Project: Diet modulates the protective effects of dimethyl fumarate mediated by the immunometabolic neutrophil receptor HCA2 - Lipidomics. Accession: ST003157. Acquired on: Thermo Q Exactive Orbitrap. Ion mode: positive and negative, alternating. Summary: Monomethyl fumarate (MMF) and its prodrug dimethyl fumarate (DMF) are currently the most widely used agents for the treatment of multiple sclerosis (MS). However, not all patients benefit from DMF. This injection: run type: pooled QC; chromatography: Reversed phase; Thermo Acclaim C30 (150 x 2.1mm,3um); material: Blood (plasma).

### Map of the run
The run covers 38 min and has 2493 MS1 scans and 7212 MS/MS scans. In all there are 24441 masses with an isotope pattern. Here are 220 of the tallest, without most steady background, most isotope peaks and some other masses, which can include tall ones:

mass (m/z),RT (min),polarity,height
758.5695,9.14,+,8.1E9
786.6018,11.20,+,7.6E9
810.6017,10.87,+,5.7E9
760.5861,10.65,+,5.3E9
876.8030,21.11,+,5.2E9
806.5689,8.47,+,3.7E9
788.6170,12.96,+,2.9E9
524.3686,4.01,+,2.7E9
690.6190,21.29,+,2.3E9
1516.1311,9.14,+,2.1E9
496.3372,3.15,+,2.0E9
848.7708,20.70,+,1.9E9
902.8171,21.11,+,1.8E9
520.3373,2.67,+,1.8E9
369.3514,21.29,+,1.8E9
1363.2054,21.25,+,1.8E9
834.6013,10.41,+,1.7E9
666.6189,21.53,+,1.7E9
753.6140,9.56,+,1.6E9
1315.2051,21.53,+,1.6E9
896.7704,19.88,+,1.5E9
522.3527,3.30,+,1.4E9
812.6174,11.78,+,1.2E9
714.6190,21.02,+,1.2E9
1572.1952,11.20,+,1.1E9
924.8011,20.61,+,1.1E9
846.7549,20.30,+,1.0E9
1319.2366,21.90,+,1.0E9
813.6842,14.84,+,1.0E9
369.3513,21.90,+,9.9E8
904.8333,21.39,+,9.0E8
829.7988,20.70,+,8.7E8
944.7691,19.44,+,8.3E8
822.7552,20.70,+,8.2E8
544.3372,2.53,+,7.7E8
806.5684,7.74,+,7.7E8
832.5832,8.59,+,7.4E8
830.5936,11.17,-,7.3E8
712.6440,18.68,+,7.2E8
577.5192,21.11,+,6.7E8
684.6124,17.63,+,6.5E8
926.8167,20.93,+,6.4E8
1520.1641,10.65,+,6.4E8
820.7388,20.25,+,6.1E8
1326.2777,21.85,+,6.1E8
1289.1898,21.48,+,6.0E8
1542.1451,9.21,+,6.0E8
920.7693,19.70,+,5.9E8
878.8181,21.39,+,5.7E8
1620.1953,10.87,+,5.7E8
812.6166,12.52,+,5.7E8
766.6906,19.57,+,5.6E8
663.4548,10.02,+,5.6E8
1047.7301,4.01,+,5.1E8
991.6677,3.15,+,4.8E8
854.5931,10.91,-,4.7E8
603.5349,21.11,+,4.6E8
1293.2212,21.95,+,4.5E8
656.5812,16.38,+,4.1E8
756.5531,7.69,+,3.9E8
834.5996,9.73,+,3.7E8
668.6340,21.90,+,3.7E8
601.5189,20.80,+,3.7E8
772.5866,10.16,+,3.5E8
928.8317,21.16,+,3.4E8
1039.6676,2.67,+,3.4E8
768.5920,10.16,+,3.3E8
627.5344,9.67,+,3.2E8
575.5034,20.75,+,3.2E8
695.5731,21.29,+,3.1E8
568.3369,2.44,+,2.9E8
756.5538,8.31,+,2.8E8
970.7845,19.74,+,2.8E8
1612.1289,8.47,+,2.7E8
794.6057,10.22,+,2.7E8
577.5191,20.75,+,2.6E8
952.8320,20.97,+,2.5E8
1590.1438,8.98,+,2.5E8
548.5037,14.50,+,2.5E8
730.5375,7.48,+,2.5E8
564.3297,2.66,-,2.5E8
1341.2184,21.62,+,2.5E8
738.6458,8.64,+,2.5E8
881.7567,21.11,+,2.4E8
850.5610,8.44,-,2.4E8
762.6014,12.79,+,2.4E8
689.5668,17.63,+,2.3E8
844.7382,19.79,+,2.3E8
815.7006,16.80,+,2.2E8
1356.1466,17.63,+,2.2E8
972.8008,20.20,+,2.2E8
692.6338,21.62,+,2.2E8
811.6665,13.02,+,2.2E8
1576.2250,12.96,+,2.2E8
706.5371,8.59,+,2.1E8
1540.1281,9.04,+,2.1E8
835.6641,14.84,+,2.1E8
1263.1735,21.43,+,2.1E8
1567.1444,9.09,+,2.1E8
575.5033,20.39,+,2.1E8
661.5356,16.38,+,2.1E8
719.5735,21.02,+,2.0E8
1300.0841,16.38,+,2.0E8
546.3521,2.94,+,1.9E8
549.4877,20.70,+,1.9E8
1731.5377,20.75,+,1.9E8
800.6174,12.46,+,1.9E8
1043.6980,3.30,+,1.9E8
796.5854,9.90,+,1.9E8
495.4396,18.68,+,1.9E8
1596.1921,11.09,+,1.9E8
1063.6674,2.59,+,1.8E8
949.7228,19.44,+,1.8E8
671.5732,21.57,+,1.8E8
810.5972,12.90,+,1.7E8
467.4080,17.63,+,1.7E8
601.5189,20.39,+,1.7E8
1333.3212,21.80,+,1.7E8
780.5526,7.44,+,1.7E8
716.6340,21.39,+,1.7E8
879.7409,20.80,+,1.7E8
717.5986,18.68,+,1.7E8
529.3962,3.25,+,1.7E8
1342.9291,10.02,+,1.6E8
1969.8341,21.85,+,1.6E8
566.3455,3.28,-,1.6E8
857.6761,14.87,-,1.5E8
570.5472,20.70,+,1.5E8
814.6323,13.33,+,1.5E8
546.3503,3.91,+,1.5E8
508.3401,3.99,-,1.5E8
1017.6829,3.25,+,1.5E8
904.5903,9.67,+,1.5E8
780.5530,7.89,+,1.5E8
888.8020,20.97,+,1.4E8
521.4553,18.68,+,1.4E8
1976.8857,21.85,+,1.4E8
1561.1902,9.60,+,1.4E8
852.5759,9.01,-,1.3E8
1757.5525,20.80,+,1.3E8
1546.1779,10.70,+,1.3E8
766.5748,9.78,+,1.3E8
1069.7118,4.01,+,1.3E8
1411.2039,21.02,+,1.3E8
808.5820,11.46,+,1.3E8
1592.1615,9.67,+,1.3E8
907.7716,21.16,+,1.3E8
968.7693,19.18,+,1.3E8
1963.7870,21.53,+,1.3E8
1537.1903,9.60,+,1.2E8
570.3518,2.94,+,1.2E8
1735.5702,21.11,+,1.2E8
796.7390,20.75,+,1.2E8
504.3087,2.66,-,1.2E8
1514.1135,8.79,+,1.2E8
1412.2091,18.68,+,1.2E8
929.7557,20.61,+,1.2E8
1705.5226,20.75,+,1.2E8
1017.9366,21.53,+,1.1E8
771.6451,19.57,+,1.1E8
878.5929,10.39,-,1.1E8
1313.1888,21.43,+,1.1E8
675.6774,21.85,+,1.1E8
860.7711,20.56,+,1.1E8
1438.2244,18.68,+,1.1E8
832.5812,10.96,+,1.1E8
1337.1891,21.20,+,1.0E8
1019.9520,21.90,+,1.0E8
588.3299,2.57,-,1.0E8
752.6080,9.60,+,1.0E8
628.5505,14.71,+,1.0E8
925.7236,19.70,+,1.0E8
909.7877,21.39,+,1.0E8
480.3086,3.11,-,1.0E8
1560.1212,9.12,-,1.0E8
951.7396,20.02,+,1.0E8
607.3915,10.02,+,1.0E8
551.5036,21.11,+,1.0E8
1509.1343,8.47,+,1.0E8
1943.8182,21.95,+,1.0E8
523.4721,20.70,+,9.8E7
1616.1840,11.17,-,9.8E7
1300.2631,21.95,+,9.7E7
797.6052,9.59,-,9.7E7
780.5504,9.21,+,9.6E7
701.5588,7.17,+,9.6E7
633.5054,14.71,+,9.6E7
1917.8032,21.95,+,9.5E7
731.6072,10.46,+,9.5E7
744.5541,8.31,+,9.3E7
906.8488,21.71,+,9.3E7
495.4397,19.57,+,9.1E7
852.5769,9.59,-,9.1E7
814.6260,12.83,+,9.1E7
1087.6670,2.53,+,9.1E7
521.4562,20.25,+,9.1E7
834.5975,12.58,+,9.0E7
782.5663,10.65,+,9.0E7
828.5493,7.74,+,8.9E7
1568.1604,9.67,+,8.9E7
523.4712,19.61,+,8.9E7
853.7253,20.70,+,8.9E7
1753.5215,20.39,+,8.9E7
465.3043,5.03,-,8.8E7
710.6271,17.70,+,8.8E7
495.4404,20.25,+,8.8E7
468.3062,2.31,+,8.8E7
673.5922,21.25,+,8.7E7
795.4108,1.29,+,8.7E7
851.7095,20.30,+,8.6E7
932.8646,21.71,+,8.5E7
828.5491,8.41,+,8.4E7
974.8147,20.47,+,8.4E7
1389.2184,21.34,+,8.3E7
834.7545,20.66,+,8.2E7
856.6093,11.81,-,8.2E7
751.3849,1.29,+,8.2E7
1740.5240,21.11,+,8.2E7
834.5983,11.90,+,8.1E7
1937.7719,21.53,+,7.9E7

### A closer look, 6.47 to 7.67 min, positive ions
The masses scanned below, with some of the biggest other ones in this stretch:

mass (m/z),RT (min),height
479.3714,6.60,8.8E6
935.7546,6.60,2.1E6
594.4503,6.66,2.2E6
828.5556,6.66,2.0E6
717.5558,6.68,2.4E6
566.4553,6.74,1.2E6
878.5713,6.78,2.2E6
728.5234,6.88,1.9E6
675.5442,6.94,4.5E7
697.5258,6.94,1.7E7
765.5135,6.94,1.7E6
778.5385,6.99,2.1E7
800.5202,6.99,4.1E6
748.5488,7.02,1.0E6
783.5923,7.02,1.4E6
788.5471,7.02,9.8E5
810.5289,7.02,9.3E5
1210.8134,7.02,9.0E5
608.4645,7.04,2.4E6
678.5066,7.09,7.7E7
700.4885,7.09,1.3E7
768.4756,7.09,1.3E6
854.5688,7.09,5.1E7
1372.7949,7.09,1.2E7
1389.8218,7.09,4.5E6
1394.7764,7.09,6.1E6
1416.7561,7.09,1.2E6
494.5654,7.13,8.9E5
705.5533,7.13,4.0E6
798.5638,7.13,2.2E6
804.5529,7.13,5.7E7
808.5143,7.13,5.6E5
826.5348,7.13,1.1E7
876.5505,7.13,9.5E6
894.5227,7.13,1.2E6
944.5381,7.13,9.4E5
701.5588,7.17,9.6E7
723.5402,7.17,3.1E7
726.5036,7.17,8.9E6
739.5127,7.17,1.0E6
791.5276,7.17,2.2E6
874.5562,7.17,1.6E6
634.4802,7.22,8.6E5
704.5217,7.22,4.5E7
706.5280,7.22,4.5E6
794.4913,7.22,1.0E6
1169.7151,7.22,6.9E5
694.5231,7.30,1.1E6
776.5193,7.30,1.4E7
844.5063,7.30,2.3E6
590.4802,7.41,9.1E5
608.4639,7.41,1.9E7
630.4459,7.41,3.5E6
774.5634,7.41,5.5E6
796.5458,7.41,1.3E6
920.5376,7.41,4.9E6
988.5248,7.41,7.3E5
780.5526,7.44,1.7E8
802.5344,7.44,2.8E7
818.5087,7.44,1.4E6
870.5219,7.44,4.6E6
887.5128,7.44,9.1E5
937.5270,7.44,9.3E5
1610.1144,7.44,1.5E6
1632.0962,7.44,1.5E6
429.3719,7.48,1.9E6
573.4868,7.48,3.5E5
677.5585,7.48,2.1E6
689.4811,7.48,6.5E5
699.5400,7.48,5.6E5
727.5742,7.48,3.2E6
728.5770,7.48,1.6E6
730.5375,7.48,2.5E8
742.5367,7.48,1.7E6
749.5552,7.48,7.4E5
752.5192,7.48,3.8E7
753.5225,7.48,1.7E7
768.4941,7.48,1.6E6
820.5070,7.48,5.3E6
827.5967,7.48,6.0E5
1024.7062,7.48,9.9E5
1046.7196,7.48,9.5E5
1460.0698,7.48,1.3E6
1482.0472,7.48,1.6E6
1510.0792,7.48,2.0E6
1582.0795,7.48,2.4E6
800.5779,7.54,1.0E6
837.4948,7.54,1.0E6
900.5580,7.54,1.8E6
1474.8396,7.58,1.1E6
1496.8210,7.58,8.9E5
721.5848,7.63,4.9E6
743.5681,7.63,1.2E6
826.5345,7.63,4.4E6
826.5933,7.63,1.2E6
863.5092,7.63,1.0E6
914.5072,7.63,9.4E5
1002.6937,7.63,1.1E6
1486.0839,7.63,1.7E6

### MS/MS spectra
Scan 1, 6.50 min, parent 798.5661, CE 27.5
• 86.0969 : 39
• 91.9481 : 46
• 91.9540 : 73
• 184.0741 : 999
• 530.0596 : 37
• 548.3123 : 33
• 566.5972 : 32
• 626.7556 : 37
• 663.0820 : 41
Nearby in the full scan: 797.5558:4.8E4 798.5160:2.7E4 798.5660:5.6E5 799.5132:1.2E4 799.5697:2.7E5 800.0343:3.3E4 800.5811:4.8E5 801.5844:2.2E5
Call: Likely the lipid PC 36:4;O (C44H80NO9P, [M+H]+). Confidence 0.85.
Annotated peaks: m/z 184.0741 C5H15NO4P+

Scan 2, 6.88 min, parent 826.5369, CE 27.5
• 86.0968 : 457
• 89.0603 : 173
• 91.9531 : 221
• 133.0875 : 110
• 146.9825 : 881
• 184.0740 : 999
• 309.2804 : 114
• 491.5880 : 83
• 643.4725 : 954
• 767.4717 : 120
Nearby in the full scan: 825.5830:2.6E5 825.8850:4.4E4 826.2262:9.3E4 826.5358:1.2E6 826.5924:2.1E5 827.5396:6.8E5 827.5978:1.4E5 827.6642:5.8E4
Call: Best ion formula, uncertain: C46H78NNaO8P+. Confidence 0.87.
Annotated peaks: m/z 86.0968 C5H12N+ | m/z 146.9825 C2H5NaO4P+ | m/z 309.2804 C20H37O2+

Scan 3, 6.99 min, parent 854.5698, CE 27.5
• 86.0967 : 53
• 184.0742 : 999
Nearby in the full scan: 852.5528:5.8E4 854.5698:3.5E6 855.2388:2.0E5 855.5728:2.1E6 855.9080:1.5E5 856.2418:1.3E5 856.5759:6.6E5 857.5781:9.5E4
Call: Lipid PC 42:10 (C50H80NO8P, [M+H]+); chains and positions are not fixed. Confidence 0.98.
Annotated peaks: m/z 86.0967 C5H12N+ | m/z 184.0742 C5H15NO4P+

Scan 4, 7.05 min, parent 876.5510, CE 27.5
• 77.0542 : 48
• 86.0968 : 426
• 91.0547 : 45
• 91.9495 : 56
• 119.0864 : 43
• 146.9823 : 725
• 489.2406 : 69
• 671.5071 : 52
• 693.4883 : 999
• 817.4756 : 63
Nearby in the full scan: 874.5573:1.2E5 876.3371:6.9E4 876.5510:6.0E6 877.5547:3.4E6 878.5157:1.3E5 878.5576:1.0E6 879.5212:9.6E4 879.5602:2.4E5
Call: Comes out with scan 3, and together they fit one molecule, C50H80NO8P, as [M+H]+ there and [M+Na]+ here. So this ion is probably C50H80NNaO8P+.
Annotated peaks: m/z 86.0968 C5H12N+ | m/z 91.0547 C7H7+ | m/z 119.0864 C9H11+ | m/z 146.9823 C2H5NaO4P+ | m/z 817.4756 C47H71NaO8P+ (C3H9N lost)

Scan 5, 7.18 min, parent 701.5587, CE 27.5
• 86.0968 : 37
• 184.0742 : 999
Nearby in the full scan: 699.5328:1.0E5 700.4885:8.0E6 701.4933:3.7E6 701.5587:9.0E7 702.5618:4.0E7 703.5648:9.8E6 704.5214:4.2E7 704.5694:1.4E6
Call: Lipid SM 34:2;O2 (C39H77N2O6P, [M+H]+); chains and positions are not fixed. Confidence 0.99.
Annotated peaks: m/z 184.0742 C5H15NO4P+

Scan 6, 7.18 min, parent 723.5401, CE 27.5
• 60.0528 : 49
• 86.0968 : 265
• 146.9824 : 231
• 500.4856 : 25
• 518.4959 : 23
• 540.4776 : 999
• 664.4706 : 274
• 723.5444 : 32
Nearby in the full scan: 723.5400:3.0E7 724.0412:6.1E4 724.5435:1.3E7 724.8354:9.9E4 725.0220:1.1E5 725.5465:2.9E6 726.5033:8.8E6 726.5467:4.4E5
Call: Elutes with scan 5, and the two masses fit one molecule, C39H77N2O6P, as [M+H]+ there and [M+Na]+ here. Lipid SM 34:2;O2 (C39H77N2O6P, [M+Na]+); chains and positions are not fixed. Confidence 0.99.
Annotated peaks: m/z 86.0968 C5H12N+ | m/z 146.9824 C2H5NaO4P+ | m/z 664.4706 C36H68NNaO6P+ (C3H9N lost) | m/z 723.5444 C39H77N2NaO6P+ precursor

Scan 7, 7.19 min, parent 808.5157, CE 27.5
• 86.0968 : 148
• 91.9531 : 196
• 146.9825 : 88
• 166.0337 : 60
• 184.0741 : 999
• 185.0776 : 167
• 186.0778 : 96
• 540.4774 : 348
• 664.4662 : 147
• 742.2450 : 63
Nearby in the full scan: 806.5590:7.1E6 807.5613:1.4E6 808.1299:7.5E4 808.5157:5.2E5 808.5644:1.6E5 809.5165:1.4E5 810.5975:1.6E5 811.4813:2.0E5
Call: Lipid PS 38:6 (C44H74NO10P, [M+H]+); chains and positions are not fixed. Confidence 0.90.
Annotated peaks: m/z 86.0968 C5H12N+ | m/z 184.0741 C5H15NO4P+ | m/z 540.4774 C36H62NO2+

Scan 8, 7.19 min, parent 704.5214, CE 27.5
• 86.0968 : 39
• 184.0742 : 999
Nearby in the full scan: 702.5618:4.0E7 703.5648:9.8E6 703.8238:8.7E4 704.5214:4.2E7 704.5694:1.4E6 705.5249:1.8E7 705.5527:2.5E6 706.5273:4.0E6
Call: Lipid PC 30:1 (C38H74NO8P, [M+H]+); chains and positions are not fixed. Confidence 0.99.
Annotated peaks: m/z 184.0742 C5H15NO4P+

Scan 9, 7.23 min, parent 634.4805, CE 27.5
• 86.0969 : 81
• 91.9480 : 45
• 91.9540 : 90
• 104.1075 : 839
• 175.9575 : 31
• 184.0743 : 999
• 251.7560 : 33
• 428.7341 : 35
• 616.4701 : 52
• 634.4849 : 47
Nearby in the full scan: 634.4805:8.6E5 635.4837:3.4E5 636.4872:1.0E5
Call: C34H69NO7P+; most likely C34H68NO7P as [M+H]+. No structure assigned. Confidence 0.99.
Annotated peaks: m/z 86.0969 C5H12N+ | m/z 104.1075 C5H14NO+ | m/z 184.0743 C5H15NO4P+ | m/z 616.4701 C34H67NO6P+ (H2O lost) | m/z 634.4849 C34H69NO7P+ precursor

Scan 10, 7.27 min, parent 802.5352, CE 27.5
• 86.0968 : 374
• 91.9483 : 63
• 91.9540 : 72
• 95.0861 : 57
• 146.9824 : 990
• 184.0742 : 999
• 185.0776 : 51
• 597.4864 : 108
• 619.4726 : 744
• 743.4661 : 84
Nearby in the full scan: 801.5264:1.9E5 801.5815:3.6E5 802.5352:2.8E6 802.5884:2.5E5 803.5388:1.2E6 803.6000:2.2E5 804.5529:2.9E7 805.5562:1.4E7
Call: Best ion formula, uncertain: C44H78NNaO8P+. Confidence 0.87.
Annotated peaks: m/z 86.0968 C5H12N+ | m/z 95.0861 C7H11+ | m/z 146.9824 C2H5NaO4P+ | m/z 743.4661 C41H69NaO8P+ (C3H9N lost)

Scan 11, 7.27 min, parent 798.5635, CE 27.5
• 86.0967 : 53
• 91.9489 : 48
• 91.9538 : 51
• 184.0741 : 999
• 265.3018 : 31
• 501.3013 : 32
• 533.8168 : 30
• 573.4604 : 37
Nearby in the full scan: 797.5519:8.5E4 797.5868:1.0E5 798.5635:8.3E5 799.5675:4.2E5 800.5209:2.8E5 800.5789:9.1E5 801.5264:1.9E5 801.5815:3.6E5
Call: Likely the lipid PC 36:4;O (C44H80NO9P, [M+H]+). Confidence 0.85.
Annotated peaks: m/z 86.0967 C5H12N+ | m/z 184.0741 C5H15NO4P+

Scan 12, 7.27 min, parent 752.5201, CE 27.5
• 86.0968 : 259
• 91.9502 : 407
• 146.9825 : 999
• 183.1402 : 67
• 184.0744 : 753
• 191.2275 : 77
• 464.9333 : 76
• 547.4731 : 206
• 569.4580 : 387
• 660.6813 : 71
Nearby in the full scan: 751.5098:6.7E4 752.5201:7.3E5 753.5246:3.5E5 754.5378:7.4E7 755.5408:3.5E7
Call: C40H76NNaO8P+; most likely C40H76NO8P as [M+Na]+. No structure assigned. Confidence 0.94.
Annotated peaks: m/z 86.0968 C5H12N+ | m/z 146.9825 C2H5NaO4P+

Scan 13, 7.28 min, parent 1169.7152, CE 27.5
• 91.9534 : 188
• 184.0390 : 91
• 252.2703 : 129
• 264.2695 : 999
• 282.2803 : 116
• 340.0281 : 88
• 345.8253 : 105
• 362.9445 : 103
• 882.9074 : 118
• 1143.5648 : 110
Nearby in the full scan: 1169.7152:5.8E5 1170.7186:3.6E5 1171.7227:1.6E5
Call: Tentatively CCCCCCCCCCCCCC=CC(O)C(COC1OC(CO)C(OC2OC(CO)C(O)C(OC3(C(=O)O)CC(O)C(NC(=O)CO)C(C(O)C(O)CO)O3)C2O)C(O)C1O)NC(=O)CCCCCCCCCCCCCCC or a related isomer (C57H104N2O22, [M+H]+). Confidence 0.51.
Candidates for C57H104N2O22 [M+H]+, with the chance of each: CCCCCCCCCCCCCC=CC(O)C(COC1OC(CO)C(OC2OC(CO)C(O)C(OC3(C(=O)O)CC(O)C(NC(=O)CO)C(C(O)C(O)CO)O3)C2O)C(O)C1O)NC(=O)CCCCCCCCCCCCCCC: 0.16 | none of these: 0.84
Annotated peaks: m/z 184.0390 C11H6NO2+ | m/z 252.2703 C17H34N+ | m/z 264.2695 C18H34N+ | m/z 282.2803 C18H36NO+

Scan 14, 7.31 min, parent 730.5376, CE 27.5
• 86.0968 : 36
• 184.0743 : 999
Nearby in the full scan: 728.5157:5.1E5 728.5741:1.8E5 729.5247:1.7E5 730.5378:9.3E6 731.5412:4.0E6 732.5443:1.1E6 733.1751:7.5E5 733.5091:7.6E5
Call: Comes out with scan 12, and together they fit one molecule, C40H76NO8P, as [M+Na]+ there and [M+H]+ here. So this ion is probably C40H77NO8P+.
Annotated peaks: m/z 184.0743 C5H15NO4P+

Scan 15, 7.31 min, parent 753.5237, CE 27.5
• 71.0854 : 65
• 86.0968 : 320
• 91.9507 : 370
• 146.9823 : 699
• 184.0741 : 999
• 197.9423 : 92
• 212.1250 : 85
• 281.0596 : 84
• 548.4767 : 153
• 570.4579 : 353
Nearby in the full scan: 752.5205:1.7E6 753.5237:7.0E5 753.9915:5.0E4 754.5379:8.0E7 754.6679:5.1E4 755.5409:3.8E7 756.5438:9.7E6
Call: Best ion formula, uncertain: C40H76NNaO8P+. The selected precursor is its M+1 isotope peak. Confidence 0.80.

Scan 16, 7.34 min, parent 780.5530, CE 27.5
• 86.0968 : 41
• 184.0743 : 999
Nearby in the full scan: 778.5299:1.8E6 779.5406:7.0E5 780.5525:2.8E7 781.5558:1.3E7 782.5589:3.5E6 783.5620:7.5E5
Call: Comes out with scan 10, and together they fit one molecule, C44H78NO8P, as [M+Na]+ there and [M+H]+ here. That would make the ion C44H79NO8P+.
Annotated peaks: m/z 86.0968 C5H12N+ | m/z 184.0743 C5H15NO4P+

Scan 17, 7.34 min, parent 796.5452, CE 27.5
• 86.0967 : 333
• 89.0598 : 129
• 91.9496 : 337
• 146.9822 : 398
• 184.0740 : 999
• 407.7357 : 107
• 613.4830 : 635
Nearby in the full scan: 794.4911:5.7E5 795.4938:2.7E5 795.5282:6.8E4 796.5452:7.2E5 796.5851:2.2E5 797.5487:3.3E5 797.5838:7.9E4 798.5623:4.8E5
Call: Best ion formula, uncertain: C42H80NNaO9P+. Another ion of the same compound would help confirm this. Confidence 0.80.
Annotated peaks: m/z 86.0967 C5H12N+ | m/z 146.9822 C2H5NaO4P+

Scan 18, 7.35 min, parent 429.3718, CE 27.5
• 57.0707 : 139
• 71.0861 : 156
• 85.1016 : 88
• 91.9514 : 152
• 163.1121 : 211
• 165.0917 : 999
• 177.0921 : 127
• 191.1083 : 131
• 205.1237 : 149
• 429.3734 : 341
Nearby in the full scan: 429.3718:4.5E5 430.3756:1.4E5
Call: Composition C29H49O2+; not identified further. Confidence 0.99.
Candidates, with the chance of each: Cc1c(C)c2c(c(C)c1O)C=CC(C)(CCCC(C)CCCC(C)CCCC(C)C)O2 as [M+H]+: 0.12 | Tocopherylquinone, CC1=C(C)C(=O)C(CCC(C)(O)CCCC(C)CCCC(C)CCCC(C)C)=C(C)C1=O as [M+H-H2O]+: 0.09 | Cc1c(C)c2c(c(C)c1O)CCC(C)(CCCC(C)CCCC(C)CCCC(C)(C)O)O2 as [M+H-H2O]+: 0.04 | 13-hydroxy-alpha-tocopherol, Cc1c(C)c2c(c(C)c1O)CCC(C)(CCCC(C)CCCC(C)CCCC(C)CO)O2 as [M+H-H2O]+: 0.03 | none of these: 0.72
Annotated peaks: m/z 57.0707 C4H9+ | m/z 71.0861 C5H11+ | m/z 85.1016 C6H13+ | m/z 163.1121 C11H15O+ | m/z 165.0917 C10H13O2+ | m/z 177.0921 C11H13O2+ | m/z 191.1083 C12H15O2+ | m/z 205.1237 C13H17O2+ | m/z 429.3734 C29H49O2+ precursor

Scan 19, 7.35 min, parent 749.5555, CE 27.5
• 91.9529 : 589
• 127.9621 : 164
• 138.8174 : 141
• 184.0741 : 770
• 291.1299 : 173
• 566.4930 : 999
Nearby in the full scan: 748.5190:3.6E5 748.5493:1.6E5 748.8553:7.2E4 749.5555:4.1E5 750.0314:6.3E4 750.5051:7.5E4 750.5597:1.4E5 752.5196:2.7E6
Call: Lipid SM 36:3;O2 (C41H79N2O6P, [M+Na]+); chains and positions are not fixed. Confidence 0.92.

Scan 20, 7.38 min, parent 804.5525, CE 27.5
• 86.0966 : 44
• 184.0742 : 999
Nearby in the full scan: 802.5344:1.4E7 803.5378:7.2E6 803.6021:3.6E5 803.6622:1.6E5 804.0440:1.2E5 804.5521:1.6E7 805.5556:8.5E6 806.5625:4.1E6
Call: phosphatidylcholine; PC 38:7; C46H78NO8P; [M+H]+.
Annotated peaks: m/z 86.0966 C5H12N+ | m/z 184.0742 C5H15NO4P+

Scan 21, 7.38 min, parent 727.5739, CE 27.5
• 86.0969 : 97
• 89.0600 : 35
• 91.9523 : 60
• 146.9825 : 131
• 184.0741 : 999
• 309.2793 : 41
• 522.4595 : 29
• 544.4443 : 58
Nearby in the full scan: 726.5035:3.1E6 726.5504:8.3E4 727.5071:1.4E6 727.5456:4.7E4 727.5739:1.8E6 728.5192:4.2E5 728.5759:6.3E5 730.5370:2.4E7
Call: Appears at about the same time as scan 19, and together they fit one molecule, C41H79N2O6P, as [M+Na]+ there and [M+H]+ here. The ion is then C41H80N2O6P+.
Annotated peaks: m/z 86.0969 C5H12N+ | m/z 184.0741 C5H15NO4P+ | m/z 309.2793 C20H37O2+

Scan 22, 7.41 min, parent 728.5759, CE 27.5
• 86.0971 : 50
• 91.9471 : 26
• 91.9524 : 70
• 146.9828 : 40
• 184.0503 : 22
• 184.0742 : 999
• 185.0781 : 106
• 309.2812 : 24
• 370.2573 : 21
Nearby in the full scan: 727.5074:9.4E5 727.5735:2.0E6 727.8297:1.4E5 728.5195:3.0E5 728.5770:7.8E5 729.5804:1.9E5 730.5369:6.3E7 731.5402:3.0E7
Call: Lipid SM 36:3;O2 (C41H79N2O6P, [M+H]+); chains and positions are not fixed. The selected precursor is its M+1 isotope peak. Confidence 0.92.

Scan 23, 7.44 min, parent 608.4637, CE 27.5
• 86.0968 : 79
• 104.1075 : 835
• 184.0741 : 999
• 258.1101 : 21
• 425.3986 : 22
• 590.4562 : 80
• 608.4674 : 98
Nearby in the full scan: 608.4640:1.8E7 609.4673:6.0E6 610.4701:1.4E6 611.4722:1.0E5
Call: lysophosphatidylcholine; LPC 24:0; C32H66NO7P; [M+H]+.
Annotated peaks: m/z 86.0968 C5H12N+ | m/z 104.1075 C5H14NO+ | m/z 184.0741 C5H15NO4P+ | m/z 590.4562 C32H65NO6P+ (H2O lost) | m/z 608.4674 C32H67NO7P+ precursor

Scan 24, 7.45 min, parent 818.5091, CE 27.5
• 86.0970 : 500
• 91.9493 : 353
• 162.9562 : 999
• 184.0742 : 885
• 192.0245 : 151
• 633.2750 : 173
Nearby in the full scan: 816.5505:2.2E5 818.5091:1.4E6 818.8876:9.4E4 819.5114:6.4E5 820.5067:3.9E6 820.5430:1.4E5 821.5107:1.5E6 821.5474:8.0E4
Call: Appears at about the same time as scan 16, and the two masses fit one molecule, C44H78NO8P, as [M+H]+ there and [M+K]+ here. Likely the lipid PC 36:5 (C44H78NO8P, [M+K]+). Another ion of the same compound would help confirm this. Confidence 0.84.
Annotated peaks: m/z 86.0970 C5H12N+ | m/z 162.9562 C2H5KO4P+

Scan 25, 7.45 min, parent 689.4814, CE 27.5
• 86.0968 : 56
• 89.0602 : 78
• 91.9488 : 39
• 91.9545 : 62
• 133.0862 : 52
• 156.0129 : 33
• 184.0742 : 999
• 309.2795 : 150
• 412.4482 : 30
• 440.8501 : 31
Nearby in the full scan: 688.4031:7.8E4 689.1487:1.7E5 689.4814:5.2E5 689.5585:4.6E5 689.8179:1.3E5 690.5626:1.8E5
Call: Small ions: 89.0602 C4H9O2+, 86.0968 C5H12N+. Formula: undetermined. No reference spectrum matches. The spectrum may be mixed.

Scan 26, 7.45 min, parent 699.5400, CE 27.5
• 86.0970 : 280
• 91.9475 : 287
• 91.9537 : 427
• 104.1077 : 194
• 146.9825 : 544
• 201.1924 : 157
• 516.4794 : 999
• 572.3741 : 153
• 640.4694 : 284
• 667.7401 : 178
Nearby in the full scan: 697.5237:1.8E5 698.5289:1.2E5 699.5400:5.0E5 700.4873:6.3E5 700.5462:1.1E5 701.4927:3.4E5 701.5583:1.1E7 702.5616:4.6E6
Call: Likely the lipid SM 32:0;O2 (C37H77N2O6P, [M+Na]+). Another ion of the same compound would help confirm this. Confidence 0.78.
Annotated peaks: m/z 86.0970 C5H12N+ | m/z 104.1077 C5H14NO+ | m/z 146.9825 C2H5NaO4P+ | m/z 640.4694 C34H68NNaO6P+ (C3H9N lost)

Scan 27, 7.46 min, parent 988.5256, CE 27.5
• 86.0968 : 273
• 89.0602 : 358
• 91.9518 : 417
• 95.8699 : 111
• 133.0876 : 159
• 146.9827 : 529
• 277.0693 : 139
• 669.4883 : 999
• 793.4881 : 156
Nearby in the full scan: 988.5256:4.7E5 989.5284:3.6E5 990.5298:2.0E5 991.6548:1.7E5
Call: Small ions: 89.0602 C4H9O2+, 86.0968 C5H12N+. Often a marker: 89.0602 (polyethylene glycol unit), 86.0968 (leucine or isoleucine immonium); isomers are possible. Formula: undetermined. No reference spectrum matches.

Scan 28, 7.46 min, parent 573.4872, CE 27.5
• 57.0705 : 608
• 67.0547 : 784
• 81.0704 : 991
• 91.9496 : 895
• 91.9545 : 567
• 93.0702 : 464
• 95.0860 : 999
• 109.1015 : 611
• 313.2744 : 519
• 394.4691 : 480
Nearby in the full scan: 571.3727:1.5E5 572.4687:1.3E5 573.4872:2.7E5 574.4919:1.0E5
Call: Best ion formula, uncertain: C37H65O4+. Confidence 0.74.
Annotated peaks: m/z 57.0705 C4H9+ | m/z 67.0547 C5H7+ | m/z 81.0704 C6H9+ | m/z 93.0702 C7H9+ | m/z 95.0860 C7H11+ | m/z 109.1015 C8H13+ | m/z 313.2744 C19H37O3+

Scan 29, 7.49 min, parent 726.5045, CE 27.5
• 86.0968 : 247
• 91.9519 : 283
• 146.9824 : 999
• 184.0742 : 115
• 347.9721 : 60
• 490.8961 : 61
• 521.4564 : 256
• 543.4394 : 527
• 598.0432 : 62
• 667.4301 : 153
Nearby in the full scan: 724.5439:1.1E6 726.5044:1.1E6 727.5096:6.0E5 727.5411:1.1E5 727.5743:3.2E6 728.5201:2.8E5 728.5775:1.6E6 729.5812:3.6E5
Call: This mass peaks at the same time as that of scan 8, and the two masses fit one molecule, C38H74NO8P, as [M+H]+ there and [M+Na]+ here. Lipid PC 30:1 (C38H74NO8P, [M+Na]+); chains and positions are not fixed. Confidence 0.94.
Annotated peaks: m/z 86.0968 C5H12N+ | m/z 146.9824 C2H5NaO4P+ | m/z 667.4301 C35H65NaO8P+ (C3H9N lost)

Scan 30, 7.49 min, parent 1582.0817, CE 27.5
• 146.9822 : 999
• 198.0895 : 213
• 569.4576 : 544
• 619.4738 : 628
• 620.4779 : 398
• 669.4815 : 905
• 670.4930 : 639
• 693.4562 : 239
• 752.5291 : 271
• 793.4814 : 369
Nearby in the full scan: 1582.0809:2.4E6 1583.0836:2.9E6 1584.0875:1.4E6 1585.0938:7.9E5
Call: Elutes with scan 24, and the two masses fit one molecule, C44H78NO8P, as [M+K]+ there and [2M+Na]+ here. That would make the ion C88H156N2NaO16P2+.

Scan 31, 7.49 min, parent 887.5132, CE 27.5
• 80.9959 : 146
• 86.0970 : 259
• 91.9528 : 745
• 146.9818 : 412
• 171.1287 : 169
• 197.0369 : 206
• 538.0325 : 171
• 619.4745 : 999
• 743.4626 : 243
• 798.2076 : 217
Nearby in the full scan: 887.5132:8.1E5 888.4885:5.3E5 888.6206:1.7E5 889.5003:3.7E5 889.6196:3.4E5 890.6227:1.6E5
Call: Small ions: 86.0970 C5H12N+. Often a marker: 86.0970 (leucine or isoleucine immonium); isomers are possible. Formula: undetermined. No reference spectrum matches.

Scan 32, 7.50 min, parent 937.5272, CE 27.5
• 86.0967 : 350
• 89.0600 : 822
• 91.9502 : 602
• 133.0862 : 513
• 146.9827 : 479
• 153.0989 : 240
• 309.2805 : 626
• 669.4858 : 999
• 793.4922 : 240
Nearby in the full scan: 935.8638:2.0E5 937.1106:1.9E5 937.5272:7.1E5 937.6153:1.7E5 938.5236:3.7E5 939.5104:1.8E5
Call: Small ions: 89.0600 C4H9O2+, 86.0967 C5H12N+. Often a marker: 89.0600 (polyethylene glycol unit), 86.0967 (leucine or isoleucine immonium); isomers are possible. Formula: undetermined. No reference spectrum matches.

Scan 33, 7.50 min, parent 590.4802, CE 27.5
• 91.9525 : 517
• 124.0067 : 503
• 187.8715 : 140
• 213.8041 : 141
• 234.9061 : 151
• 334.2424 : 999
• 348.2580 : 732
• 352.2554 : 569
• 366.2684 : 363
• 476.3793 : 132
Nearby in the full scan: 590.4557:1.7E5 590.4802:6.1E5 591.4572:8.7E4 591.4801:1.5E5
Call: C33H68NO5S+; most likely C33H67NO5S as [M+H]+. No structure assigned. Confidence 0.90. Class: Fatty Acyls. This scan alone may not settle the call.
Candidates for C33H67NO5S [M+H]+, with the chance of each: 2-(hexadecanoylamino)-3-hydroxyheptadecane-1-sulfonic acid, CCCCCCCCCCCCCCCC(=O)NC(CS(=O)(=O)O)C(O)CCCCCCCCCCCCCC: 0.41 | CC(C)CCCCCCCCCCCCC(=O)NC(CS(=O)(=O)O)C(O)CCCCCCCCCCCC(C)C (in silico): 0.04 | none of these: 0.55
Annotated peaks: m/z 124.0067 C2H6NO3S+ | m/z 334.2424 C17H36NO3S+ | m/z 348.2580 C18H38NO3S+ | m/z 352.2554 C17H38NO4S+ | m/z 366.2684 C18H40NO4S+ | m/z 476.3793 C26H54NO4S+

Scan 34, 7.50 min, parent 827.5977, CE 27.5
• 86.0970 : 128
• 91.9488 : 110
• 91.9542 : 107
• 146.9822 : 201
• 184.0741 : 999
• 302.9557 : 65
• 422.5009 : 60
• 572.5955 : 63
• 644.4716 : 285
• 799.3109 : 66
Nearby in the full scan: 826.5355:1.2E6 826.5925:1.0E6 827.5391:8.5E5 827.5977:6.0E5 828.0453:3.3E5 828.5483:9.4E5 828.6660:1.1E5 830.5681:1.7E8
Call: Likely the lipid PC 38:4;O (C46H84NO9P, [M+H]+). The selected precursor is its M+1 isotope peak. Confidence 0.72. The spectrum may be mixed.

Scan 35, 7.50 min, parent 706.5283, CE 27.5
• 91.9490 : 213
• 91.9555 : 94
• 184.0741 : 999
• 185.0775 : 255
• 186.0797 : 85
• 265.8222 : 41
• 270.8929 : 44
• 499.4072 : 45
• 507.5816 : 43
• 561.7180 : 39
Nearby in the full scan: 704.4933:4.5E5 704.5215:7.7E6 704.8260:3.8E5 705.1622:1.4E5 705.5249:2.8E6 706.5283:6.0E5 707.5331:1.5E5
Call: Likely the lipid PC 30:1 (C38H74NO8P, [M+H]+). The selected precursor is its M+2 isotope peak. Confidence 0.85.

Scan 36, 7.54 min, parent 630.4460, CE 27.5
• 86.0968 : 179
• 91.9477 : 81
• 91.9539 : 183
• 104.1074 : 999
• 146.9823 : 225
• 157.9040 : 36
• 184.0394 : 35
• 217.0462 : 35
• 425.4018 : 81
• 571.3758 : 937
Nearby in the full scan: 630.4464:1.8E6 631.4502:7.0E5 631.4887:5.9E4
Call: Appears at about the same time as scan 23, and together they fit one molecule, C32H66NO7P, as [M+H]+ there and [M+Na]+ here. Likely the lipid LPC 24:0 (C32H66NO7P, [M+Na]+). Confidence 0.75.
Annotated peaks: m/z 86.0968 C5H12N+ | m/z 104.1074 C5H14NO+ | m/z 146.9823 C2H5NaO4P+ | m/z 425.4018 C27H53O3+ | m/z 571.3758 C29H57NaO7P+ (C3H9N lost)

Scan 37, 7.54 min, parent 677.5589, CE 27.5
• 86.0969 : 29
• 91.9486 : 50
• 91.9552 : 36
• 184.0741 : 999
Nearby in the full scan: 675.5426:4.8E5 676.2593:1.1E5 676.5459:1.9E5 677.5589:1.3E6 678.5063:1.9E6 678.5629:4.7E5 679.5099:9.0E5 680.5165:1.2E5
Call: Elutes with scan 26, and the two masses fit one molecule, C37H77N2O6P, as [M+Na]+ there and [M+H]+ here. SM 32:0;O2, C37H77N2O6P, [M+H]+; sphingomyelin by its class-specific fragments.
Annotated peaks: m/z 184.0741 C5H15NO4P+

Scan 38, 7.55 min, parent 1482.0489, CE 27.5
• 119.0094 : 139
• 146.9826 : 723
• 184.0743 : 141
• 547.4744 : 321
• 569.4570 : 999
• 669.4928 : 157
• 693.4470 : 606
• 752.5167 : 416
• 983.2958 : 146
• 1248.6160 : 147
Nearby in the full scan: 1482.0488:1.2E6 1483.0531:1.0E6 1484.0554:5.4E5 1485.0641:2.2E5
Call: This mass peaks at the same time as that of scan 12, and together they fit one molecule, C40H76NO8P, as [M+Na]+ there and [2M+Na]+ here. So this ion is probably C80H152N2NaO16P2+.

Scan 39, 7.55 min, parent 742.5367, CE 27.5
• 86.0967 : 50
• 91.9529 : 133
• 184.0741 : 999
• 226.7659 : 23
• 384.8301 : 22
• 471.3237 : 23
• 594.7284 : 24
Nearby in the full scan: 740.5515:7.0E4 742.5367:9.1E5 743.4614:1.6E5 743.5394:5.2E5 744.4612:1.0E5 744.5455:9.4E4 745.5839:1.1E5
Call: Best ion formula, uncertain: C41H77NO8P+. Confidence 0.90.
Annotated peaks: m/z 86.0967 C5H12N+ | m/z 184.0741 C5H15NO4P+

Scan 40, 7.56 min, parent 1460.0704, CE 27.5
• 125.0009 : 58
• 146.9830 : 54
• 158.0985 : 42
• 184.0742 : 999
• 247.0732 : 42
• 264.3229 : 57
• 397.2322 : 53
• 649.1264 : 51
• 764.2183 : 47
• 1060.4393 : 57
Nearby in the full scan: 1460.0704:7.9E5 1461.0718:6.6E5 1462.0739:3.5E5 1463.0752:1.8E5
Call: Lipid PC 32:2 (C40H76NO8P, [2M+H]+); chains and positions are not fixed. Another ion of the same compound would help confirm this. Confidence 0.90.
Annotated peaks: m/z 125.0009 C2H6O4P+ | m/z 184.0742 C5H15NO4P+

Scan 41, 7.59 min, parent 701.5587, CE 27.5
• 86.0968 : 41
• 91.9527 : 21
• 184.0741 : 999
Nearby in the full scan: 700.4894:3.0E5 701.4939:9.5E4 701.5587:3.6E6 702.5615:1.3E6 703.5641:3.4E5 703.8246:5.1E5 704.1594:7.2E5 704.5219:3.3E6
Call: SM 34:2;O2, C39H77N2O6P, [M+H]+; sphingomyelin by its class-specific fragments. Only the total of carbons and double bonds is known.
Annotated peaks: m/z 86.0968 C5H12N+ | m/z 184.0741 C5H15NO4P+

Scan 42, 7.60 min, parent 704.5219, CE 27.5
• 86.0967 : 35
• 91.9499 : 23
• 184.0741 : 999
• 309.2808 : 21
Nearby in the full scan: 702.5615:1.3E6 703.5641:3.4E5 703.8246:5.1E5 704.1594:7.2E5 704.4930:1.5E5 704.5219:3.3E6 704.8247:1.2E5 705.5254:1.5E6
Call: C38H75NO8P+; most likely C38H74NO8P as [M+H]+. No structure assigned. Confidence 0.91. Class: Glycerophospholipids.
Annotated peaks: m/z 184.0741 C5H15NO4P+

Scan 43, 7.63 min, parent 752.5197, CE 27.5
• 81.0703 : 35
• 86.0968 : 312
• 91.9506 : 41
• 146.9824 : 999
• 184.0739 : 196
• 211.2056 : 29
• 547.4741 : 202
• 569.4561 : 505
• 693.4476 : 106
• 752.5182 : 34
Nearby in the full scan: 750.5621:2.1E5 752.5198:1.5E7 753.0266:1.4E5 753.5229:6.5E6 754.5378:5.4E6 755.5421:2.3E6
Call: C40H76NNaO8P+; most likely C40H76NO8P as [M+Na]+. No structure assigned. Confidence 0.96. Class: Glycerophospholipids.
Annotated peaks: m/z 86.0968 C5H12N+ | m/z 146.9824 C2H5NaO4P+ | m/z 693.4476 C37H67NaO8P+ (C3H9N lost) | m/z 752.5182 C40H76NNaO8P+ precursor

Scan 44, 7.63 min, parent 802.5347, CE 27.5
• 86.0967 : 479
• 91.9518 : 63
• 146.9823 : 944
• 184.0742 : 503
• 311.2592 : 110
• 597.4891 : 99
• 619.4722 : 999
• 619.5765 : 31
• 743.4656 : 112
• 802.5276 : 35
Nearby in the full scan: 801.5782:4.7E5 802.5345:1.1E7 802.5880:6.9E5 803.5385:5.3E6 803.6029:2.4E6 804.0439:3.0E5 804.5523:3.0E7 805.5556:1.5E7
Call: Comes out with scan 24, and together they fit one molecule, C44H78NO8P, as [M+K]+ there and [M+Na]+ here. Lipid PC 36:5 (C44H78NO8P, [M+Na]+); chains and positions are not fixed. Confidence 0.91.
Annotated peaks: m/z 86.0967 C5H12N+ | m/z 146.9823 C2H5NaO4P+ | m/z 311.2592 C19H35O3+ | m/z 743.4656 C41H69NaO8P+ (C3H9N lost)

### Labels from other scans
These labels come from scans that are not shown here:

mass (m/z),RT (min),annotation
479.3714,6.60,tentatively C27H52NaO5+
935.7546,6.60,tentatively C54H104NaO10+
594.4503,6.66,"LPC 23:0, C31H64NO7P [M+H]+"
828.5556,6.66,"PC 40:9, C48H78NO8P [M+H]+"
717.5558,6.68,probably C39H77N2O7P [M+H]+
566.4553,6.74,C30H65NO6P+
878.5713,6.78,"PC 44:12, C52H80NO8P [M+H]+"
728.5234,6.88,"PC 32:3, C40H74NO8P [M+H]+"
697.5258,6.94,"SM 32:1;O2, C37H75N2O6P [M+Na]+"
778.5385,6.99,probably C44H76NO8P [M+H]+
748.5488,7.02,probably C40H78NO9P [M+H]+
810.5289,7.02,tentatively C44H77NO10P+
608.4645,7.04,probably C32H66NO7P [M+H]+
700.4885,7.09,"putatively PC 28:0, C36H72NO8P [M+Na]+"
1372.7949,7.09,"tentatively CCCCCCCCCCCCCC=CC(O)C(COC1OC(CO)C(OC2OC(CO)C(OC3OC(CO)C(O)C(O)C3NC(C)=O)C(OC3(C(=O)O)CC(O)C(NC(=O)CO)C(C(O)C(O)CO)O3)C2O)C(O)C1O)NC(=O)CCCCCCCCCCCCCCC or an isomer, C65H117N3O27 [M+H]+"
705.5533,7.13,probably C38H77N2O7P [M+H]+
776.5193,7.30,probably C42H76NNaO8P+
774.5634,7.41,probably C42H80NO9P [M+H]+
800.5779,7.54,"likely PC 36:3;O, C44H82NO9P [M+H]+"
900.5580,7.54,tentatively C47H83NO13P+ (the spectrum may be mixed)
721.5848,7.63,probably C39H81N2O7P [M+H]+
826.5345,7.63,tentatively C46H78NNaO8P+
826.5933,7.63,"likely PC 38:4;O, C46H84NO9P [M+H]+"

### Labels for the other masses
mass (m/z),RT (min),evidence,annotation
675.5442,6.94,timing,probably [M+H]+ of the molecule that gives 697.5258 (SM 32:1;O2)
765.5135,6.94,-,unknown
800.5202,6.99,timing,probably [M+Na]+ of the molecule that gives 778.5385 (C44H76NO8P)
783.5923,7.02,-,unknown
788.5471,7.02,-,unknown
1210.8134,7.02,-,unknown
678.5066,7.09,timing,probably [M+H]+ of the molecule that gives 700.4885 (putatively PC 28:0)
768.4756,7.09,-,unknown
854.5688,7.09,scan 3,"PC 42:10, C50H80NO8P [M+H]+"
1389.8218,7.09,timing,probably [M+NH4]+ of the molecule that gives 1372.7949 (C65H117N3O27)
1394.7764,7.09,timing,probably [M+Na]+ of the molecule that gives 1372.7949 (C65H117N3O27)
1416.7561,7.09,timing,probably [M+2Na-H]+ of the molecule that gives 1372.7949 (C65H117N3O27)
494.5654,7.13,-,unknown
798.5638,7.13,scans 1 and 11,"likely PC 36:4;O, C44H80NO9P [M+H]+"
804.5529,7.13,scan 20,"PC 38:7, C46H78NO8P [M+H]+"
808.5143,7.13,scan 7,"PS 38:6, C44H74NO10P [M+H]+"
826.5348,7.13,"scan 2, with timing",probably [M+Na]+ of the molecule that gives 804.5529 (PC 38:7)
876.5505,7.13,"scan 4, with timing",probably [M+Na]+ of the molecule that gives 854.5688 (PC 42:10)
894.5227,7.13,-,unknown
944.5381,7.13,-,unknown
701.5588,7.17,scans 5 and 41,"SM 34:2;O2, C39H77N2O6P [M+H]+"
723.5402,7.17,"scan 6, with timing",probably [M+Na]+ of the molecule that gives 701.5588 (SM 34:2;O2)
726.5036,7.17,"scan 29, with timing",probably [M+Na]+ of the molecule that gives 704.5217 (PC 30:1)
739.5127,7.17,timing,probably [M+K]+ of the molecule that gives 701.5588 (SM 34:2;O2)
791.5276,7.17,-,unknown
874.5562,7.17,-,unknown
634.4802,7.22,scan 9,probably C34H68NO7P [M+H]+
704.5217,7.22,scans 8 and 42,"PC 30:1, C38H74NO8P [M+H]+"
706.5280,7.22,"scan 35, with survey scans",probably an isotope peak of 704.5217
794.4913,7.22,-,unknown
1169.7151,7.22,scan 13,"tentatively CCCCCCCCCCCCCC=CC(O)C(COC1OC(CO)C(OC2OC(CO)C(O)C(OC3(C(=O)O)CC(O)C(NC(=O)CO)C(C(O)C(O)CO)O3)C2O)C(O)C1O)NC(=O)CCCCCCCCCCCCCCC or an isomer, C57H104N2O22 [M+H]+"
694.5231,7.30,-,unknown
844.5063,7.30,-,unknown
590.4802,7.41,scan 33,probably C33H67NO5S [M+H]+
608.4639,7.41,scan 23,"LPC 24:0, C32H66NO7P [M+H]+"
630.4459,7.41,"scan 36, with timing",probably [M+Na]+ of the molecule that gives 608.4639 (LPC 24:0)
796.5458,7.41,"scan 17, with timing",probably [M+Na]+ of the molecule that gives 774.5634 (C42H80NO9P)
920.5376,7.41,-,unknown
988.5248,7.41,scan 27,unknown
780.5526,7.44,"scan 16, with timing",probably [M+H]+ of the molecule that gives 802.5344 (PC 36:5)
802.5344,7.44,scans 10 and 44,"PC 36:5, C44H78NO8P [M+Na]+"
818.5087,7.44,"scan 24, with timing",probably [M+K]+ of the molecule that gives 802.5344 (PC 36:5)
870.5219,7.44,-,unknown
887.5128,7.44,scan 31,unknown
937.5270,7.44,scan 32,unknown
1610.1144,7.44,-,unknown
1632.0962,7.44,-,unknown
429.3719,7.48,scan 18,C29H49O2+
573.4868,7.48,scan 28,tentatively C37H65O4+
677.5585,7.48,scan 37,"SM 32:0;O2, C37H77N2O6P [M+H]+"
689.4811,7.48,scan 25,unknown
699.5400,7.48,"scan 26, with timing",probably [M+Na]+ of the molecule that gives 677.5585 (SM 32:0;O2)
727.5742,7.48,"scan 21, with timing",probably [M+H]+ of the molecule that gives 749.5552 (SM 36:3;O2)
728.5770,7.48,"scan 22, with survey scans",probably an isotope peak of 727.5742
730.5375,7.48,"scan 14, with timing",probably [M+H]+ of the molecule that gives 1460.0698 (likely PC 32:2)
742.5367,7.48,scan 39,tentatively C41H77NO8P+
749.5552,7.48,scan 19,"SM 36:3;O2, C41H79N2O6P [M+Na]+"
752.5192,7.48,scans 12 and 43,probably C40H76NO8P [M+Na]+
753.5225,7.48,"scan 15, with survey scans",probably an isotope peak of 752.5192
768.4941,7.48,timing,probably [M+K]+ of the molecule that gives 1460.0698 (likely PC 32:2)
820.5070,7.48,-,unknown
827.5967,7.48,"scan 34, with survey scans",probably an isotope peak of 826.5933
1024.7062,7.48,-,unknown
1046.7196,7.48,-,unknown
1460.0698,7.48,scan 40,"likely PC 32:2, C40H76NO8P [2M+H]+"
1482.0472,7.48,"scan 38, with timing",probably [2M+Na]+ of the molecule that gives 1460.0698 (likely PC 32:2)
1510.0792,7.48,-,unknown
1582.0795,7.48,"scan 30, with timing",probably [2M+Na]+ of the molecule that gives 802.5344 (PC 36:5)
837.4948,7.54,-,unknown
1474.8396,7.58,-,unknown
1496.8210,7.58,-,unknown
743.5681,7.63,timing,probably [M+Na]+ of the molecule that gives 721.5848 (C39H81N2O7P)
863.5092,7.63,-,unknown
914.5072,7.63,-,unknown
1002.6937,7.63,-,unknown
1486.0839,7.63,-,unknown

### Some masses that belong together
- At 6.94 min, 2 masses probably come from one molecule, SM 32:1;O2 (C37H75N2O6P): 697.5258 [M+Na]+ and 675.5442 [M+H]+.
- At 6.99 min, 2 masses probably come from one molecule, C44H76NO8P: 778.5385 [M+H]+ and 800.5202 [M+Na]+.
- At 7.09 min, 2 masses probably come from one molecule, PC 42:10 (C50H80NO8P): 854.5688 [M+H]+ and 876.5505 [M+Na]+.
- At 7.09 min, 2 masses probably come from one molecule, putatively PC 28:0 (C36H72NO8P): 700.4885 [M+Na]+ and 678.5066 [M+H]+.
- At 7.09 min, 4 masses probably come from one molecule, tentatively CCCCCCCCCCCCCC=CC(O)C(COC1OC(CO)C(OC2OC(CO)C(OC3OC(CO)C(O)C(O)C3NC(C)=O)C(OC3(C(=O)O)CC(O)C(NC(=O)CO)C(C(O)C(O)CO)O3)C2O)C(O)C1O)NC(=O)CCCCCCCCCCCCCCC or an isomer (C65H117N3O27): 1372.7949 [M+H]+, 1394.7764 [M+Na]+, 1389.8218 [M+NH4]+ and 1416.7561 [M+2Na-H]+.
- At 7.13 min, 2 masses probably come from one molecule, PC 38:7 (C46H78NO8P): 804.5529 [M+H]+ and 826.5348 [M+Na]+.
- At 7.17 min, 3 masses probably come from one molecule, SM 34:2;O2 (C39H77N2O6P): 701.5588 [M+H]+, 723.5402 [M+Na]+ and 739.5127 [M+K]+.
- At 7.22 min, 2 masses probably come from one molecule, PC 30:1 (C38H74NO8P): 704.5217 [M+H]+ and 726.5036 [M+Na]+.
- At 7.41 min, 2 masses probably come from one molecule, LPC 24:0 (C32H66NO7P): 608.4639 [M+H]+ and 630.4459 [M+Na]+.
- At 7.41 min, 2 masses probably come from one molecule, C42H80NO9P: 774.5634 [M+H]+ and 796.5458 [M+Na]+.
- At 7.44 min, 4 masses probably come from one molecule, PC 36:5 (C44H78NO8P): 802.5344 [M+Na]+, 780.5526 [M+H]+, 818.5087 [M+K]+ and 1582.0795 [2M+Na]+.
- At 7.48 min, 2 masses probably come from one molecule, SM 32:0;O2 (C37H77N2O6P): 677.5585 [M+H]+ and 699.5400 [M+Na]+.
- At 7.48 min, 2 masses probably come from one molecule, SM 36:3;O2 (C41H79N2O6P): 749.5552 [M+Na]+ and 727.5742 [M+H]+.
- At 7.48 min, 4 masses probably come from one molecule, likely PC 32:2 (C40H76NO8P): 1460.0698 [2M+H]+, 730.5375 [M+H]+, 768.4941 [M+K]+ and 1482.0472 [2M+Na]+.
- At 7.63 min, 2 masses probably come from one molecule, C39H81N2O7P: 721.5848 [M+H]+ and 743.5681 [M+Na]+.